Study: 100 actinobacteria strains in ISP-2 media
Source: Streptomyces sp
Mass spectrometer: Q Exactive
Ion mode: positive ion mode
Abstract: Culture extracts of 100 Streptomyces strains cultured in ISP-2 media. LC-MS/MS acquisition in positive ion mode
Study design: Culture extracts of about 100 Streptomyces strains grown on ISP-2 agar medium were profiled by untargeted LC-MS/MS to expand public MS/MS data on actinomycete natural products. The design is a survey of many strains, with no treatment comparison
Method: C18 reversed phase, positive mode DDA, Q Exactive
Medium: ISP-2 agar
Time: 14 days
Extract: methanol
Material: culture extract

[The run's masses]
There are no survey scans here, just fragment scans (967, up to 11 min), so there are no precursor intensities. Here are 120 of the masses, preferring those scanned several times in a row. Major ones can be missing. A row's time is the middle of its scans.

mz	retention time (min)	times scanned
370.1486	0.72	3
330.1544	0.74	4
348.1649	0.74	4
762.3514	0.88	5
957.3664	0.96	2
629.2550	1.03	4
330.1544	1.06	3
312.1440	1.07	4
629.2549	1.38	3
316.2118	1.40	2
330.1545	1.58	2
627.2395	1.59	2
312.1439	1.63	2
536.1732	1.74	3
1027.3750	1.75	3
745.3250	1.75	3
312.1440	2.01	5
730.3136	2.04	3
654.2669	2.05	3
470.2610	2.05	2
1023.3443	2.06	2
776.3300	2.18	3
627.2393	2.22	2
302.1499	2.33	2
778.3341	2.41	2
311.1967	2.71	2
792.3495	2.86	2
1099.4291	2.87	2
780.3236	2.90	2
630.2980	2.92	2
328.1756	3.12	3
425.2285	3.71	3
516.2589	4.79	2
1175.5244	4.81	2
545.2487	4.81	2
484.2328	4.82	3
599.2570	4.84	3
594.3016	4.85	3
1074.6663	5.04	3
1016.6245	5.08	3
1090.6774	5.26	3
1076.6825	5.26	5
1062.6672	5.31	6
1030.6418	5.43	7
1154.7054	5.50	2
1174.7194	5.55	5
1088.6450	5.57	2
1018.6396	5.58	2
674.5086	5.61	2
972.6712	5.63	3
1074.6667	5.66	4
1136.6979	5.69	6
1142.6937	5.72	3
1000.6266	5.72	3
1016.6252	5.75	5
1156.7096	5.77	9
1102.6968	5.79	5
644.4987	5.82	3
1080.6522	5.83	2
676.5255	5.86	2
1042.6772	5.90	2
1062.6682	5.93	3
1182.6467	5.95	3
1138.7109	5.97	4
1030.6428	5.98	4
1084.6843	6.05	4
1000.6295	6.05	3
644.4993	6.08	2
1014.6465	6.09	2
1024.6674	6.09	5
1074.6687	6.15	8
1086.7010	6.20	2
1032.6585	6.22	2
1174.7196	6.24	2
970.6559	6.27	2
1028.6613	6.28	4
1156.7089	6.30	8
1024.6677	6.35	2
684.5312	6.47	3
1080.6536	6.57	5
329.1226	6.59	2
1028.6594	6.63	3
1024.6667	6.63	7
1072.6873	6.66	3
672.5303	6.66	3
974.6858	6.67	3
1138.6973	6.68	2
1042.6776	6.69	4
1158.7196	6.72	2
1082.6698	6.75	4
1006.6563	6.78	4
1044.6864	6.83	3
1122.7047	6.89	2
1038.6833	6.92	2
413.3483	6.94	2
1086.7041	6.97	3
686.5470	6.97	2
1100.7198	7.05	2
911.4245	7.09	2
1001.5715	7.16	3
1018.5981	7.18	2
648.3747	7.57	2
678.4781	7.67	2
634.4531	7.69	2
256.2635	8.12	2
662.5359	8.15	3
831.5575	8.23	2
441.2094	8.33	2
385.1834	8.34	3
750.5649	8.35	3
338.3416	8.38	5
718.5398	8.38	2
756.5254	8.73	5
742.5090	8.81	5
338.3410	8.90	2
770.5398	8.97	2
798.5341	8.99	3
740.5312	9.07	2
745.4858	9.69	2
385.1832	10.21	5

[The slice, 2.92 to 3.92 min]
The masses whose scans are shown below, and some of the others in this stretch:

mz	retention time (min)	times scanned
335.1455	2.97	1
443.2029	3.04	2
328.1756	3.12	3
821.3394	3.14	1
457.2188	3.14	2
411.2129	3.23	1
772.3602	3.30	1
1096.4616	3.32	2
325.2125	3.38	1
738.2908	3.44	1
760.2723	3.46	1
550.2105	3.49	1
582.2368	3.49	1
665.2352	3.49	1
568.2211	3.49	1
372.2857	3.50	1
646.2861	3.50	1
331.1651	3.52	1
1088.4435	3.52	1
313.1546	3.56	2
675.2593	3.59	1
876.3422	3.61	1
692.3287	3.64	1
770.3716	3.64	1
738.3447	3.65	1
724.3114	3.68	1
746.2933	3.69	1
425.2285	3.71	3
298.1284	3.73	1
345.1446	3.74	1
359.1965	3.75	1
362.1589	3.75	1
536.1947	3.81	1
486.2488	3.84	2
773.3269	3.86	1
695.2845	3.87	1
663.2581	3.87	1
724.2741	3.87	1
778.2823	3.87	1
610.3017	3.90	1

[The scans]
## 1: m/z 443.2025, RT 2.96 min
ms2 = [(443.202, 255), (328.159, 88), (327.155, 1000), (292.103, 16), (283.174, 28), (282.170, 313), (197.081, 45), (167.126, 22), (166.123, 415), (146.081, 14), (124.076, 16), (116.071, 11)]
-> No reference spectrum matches. Candidate ion formulas, none certain: C20H31N2O9+, score 0.58. Small ions: 166.123 C10H16NO+.

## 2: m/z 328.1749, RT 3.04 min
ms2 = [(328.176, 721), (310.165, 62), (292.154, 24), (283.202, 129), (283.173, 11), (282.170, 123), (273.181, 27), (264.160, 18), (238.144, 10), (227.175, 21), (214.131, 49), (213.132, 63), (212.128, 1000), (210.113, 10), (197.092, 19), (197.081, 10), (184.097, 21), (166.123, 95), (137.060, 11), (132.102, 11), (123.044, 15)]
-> Likely formula C16H25NO6 ([M+H]+, ion C16H26NO6+). (p = 0.92)

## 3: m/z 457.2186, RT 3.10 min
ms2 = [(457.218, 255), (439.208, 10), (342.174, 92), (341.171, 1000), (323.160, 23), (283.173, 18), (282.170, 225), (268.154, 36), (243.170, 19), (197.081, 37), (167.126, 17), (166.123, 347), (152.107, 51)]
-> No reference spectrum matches. Candidate ion formulas, none certain: C21H33N2O9+, score 0.79. If right, neutral C21H32N2O9, [M+H]+.

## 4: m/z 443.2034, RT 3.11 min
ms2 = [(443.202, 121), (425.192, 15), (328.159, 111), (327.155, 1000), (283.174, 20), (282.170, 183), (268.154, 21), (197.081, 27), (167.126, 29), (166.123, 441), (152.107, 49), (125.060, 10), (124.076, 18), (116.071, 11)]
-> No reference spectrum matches. Candidate ion formulas, none certain: C20H31N2O9+, score 0.60; C21H35N2O4S2+, score 0.10. If right, neutral C20H30N2O9, [M+H]+. Small ions: 166.123 C10H16NO+.

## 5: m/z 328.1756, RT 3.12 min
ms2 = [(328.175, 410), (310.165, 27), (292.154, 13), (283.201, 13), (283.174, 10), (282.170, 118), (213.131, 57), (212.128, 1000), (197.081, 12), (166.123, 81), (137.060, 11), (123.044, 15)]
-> Likely formula C16H25NO6 ([M+H]+, ion C16H26NO6+). (p = 0.93)

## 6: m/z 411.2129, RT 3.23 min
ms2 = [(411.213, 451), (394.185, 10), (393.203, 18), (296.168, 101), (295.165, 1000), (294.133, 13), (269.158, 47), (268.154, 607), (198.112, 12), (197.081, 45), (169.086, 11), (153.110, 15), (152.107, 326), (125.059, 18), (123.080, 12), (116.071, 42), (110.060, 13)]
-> Formula only (level 4): C20H30N2O7, [M+H]+.

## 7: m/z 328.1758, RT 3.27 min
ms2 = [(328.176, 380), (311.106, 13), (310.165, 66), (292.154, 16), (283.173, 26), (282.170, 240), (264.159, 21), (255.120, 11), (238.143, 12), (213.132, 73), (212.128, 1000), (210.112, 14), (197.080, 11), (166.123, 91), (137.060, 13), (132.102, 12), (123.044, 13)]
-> Likely formula C16H25NO6 ([M+H]+, ion C16H26NO6+). (p = 0.93)

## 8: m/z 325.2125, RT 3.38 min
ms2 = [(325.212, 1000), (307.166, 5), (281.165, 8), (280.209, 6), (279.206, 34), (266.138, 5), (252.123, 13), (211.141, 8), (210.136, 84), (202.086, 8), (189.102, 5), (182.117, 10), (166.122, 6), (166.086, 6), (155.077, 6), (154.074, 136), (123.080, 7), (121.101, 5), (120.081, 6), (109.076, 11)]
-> Composition C17H29N2O4+; not identified further. (p = 0.95) Likely class: Carboxylic acids and derivatives.

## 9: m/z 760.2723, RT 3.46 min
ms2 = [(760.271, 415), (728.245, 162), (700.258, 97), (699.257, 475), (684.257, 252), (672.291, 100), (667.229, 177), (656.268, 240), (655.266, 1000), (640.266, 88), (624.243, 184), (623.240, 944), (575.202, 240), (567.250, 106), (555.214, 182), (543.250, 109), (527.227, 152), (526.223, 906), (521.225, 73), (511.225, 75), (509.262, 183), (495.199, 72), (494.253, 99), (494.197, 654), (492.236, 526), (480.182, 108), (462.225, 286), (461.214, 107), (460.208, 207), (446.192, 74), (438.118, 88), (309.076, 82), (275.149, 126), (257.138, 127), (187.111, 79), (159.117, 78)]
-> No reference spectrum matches. No formula scored well. Precursor loses CH4O to 728.245. Small ions: 159.117 C12H15+.

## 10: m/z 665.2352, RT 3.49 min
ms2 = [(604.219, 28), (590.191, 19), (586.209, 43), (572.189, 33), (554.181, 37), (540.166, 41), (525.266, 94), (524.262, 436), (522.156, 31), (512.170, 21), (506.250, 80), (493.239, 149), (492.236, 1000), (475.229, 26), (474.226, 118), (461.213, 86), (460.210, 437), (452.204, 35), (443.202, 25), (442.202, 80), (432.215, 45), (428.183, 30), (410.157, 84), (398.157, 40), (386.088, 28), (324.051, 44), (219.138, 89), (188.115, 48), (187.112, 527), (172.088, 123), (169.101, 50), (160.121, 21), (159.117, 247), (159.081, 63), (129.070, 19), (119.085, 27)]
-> Formula only (level 4): ion C24H46N2O15PS+; adduct uncertain.

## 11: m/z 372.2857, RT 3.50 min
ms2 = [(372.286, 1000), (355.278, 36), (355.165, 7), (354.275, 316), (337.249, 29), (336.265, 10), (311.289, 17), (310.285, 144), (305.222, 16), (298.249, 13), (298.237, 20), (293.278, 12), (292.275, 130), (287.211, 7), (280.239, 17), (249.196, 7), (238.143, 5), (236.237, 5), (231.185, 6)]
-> Likely formula C19H37N3O4 ([M+H]+, ion C19H38N3O4+). (p = 0.86)

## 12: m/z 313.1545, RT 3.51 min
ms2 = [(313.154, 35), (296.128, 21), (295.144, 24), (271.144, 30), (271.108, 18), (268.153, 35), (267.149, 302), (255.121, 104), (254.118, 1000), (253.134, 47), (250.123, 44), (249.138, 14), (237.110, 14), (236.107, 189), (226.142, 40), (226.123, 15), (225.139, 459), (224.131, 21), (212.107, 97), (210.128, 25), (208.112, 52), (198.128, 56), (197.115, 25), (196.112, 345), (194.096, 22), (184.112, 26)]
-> Likely formula C18H20N2O3 ([M+H]+, ion C18H21N2O3+). (p = 0.98).
Chance of each structure for C18H20N2O3 [M+H]+:
  C=C(C)C=Cc1cccc2c(CC(NC(C)=O)C(=O)O)c[nH]c12 (in silico): 16%
  other: 84%

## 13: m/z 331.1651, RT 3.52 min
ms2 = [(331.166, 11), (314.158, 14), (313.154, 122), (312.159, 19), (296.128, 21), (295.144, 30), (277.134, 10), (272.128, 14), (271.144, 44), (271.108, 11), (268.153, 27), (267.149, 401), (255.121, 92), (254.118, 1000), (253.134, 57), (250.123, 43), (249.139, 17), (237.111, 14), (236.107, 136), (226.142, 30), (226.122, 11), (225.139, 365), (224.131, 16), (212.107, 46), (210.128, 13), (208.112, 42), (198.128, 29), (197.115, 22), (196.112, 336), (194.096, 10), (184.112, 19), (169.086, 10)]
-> Likely formula C18H22N2O4 ([M+H]+, ion C18H23N2O4+). (p = 0.99)

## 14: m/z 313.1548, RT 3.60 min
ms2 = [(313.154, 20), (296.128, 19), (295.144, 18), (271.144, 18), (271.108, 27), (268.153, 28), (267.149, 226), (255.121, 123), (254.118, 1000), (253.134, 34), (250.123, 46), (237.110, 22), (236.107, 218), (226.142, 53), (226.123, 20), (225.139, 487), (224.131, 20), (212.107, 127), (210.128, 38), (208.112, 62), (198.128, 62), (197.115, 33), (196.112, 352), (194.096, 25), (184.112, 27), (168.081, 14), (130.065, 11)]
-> Appears at about the same time as scan 13, and together they fit one molecule, C18H22N2O4, as [M+H]+ there and [M+H-H2O]+ here. That would make the ion C18H21N2O3+.
Chance of each structure for C18H20N2O3 [M+H]+:
  C=C(C)C=Cc1cccc2c(CC(NC(C)=O)C(=O)O)c[nH]c12 (in silico): 16%
  other: 84%

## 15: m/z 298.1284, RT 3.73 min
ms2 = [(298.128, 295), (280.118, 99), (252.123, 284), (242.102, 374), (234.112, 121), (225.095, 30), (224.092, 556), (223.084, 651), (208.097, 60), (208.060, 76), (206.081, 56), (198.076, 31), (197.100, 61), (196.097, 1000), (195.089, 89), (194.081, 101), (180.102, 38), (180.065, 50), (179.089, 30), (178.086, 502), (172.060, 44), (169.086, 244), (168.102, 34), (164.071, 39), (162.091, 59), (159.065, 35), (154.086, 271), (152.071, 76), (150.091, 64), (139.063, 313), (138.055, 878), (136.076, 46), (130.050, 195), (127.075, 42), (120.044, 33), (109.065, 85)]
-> Likely formula C14H19NO6 ([M+H]+, ion C14H20NO6+). (p = 0.93)

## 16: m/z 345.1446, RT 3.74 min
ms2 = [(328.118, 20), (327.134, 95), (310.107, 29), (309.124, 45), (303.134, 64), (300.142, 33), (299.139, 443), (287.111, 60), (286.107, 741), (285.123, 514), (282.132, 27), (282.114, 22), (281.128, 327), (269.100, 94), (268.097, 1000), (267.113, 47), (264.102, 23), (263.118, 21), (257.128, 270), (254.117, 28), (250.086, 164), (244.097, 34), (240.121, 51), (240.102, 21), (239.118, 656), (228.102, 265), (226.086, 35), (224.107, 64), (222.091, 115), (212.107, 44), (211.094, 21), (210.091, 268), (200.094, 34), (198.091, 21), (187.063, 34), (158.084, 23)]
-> Likely formula C18H20N2O5 ([M+H]+, ion C18H21N2O5+). (p = 0.99)

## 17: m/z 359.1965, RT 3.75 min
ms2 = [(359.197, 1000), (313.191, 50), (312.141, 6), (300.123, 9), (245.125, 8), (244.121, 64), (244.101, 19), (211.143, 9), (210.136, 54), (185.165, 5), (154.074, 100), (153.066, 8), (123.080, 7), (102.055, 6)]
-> Likely formula C20H26N2O4 ([M+H]+, ion C20H27N2O4+). (p = 0.94)

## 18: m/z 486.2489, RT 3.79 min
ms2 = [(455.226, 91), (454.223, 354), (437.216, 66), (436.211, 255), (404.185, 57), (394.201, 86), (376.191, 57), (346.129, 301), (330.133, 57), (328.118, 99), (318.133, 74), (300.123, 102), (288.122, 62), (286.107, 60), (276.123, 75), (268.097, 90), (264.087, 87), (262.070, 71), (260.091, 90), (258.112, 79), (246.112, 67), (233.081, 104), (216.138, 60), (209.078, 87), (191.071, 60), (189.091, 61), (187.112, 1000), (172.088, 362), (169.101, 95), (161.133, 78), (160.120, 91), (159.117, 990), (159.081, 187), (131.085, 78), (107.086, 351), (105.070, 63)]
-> Likely formula C27H35NO7 ([M+H]+, ion C27H36NO7+). (p = 0.94)

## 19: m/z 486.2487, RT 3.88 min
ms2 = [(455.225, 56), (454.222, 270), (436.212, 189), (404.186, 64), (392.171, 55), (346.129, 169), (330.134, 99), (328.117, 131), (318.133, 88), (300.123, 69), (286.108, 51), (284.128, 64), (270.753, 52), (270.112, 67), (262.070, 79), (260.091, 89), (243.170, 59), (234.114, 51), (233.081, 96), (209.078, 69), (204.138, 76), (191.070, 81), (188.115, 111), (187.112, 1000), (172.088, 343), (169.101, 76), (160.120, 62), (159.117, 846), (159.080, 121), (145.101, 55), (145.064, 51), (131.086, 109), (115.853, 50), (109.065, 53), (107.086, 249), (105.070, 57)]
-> Composition C27H36NO7+; not identified further. (p = 0.97)

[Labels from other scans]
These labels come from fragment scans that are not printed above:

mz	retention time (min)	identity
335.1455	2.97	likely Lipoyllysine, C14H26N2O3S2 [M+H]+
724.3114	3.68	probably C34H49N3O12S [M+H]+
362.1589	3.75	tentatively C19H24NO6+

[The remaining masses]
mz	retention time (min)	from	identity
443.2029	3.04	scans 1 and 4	no label
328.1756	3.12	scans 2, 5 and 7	probably C16H25NO6 [M+H]+
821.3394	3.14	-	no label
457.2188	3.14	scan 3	no label
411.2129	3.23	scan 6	probably C20H30N2O7 [M+H]+
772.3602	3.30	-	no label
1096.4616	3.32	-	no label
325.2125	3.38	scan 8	C17H29N2O4+
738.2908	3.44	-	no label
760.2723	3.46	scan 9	no label
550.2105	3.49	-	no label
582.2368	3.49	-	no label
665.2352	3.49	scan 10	C24H46N2O15PS+
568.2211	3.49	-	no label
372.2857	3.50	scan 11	probably C19H37N3O4 [M+H]+
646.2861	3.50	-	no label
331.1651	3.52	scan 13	probably C18H22N2O4 [M+H]+
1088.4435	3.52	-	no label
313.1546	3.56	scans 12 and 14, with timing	probably [M+H-H2O]+ of the molecule that gives 331.1651 (C18H22N2O4)
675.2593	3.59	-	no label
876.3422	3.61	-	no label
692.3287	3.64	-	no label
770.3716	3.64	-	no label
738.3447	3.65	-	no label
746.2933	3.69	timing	probably [M+Na]+ of the molecule that gives 724.3114 (C34H49N3O12S)
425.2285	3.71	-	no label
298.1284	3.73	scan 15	probably C14H19NO6 [M+H]+
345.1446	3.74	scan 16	probably C18H20N2O5 [M+H]+
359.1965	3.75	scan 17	probably C20H26N2O4 [M+H]+
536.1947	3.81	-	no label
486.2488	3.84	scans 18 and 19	probably C27H35NO7 [M+H]+
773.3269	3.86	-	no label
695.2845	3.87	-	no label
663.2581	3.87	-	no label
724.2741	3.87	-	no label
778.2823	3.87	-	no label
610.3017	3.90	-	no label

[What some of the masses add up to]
- At 3.52 min, 2 masses probably come from one molecule, C18H22N2O4: 331.1651 [M+H]+ and 313.1546 [M+H-H2O]+.
- At 3.68 min, 2 masses probably come from one molecule, C34H49N3O12S: 724.3114 [M+H]+ and 746.2933 [M+Na]+.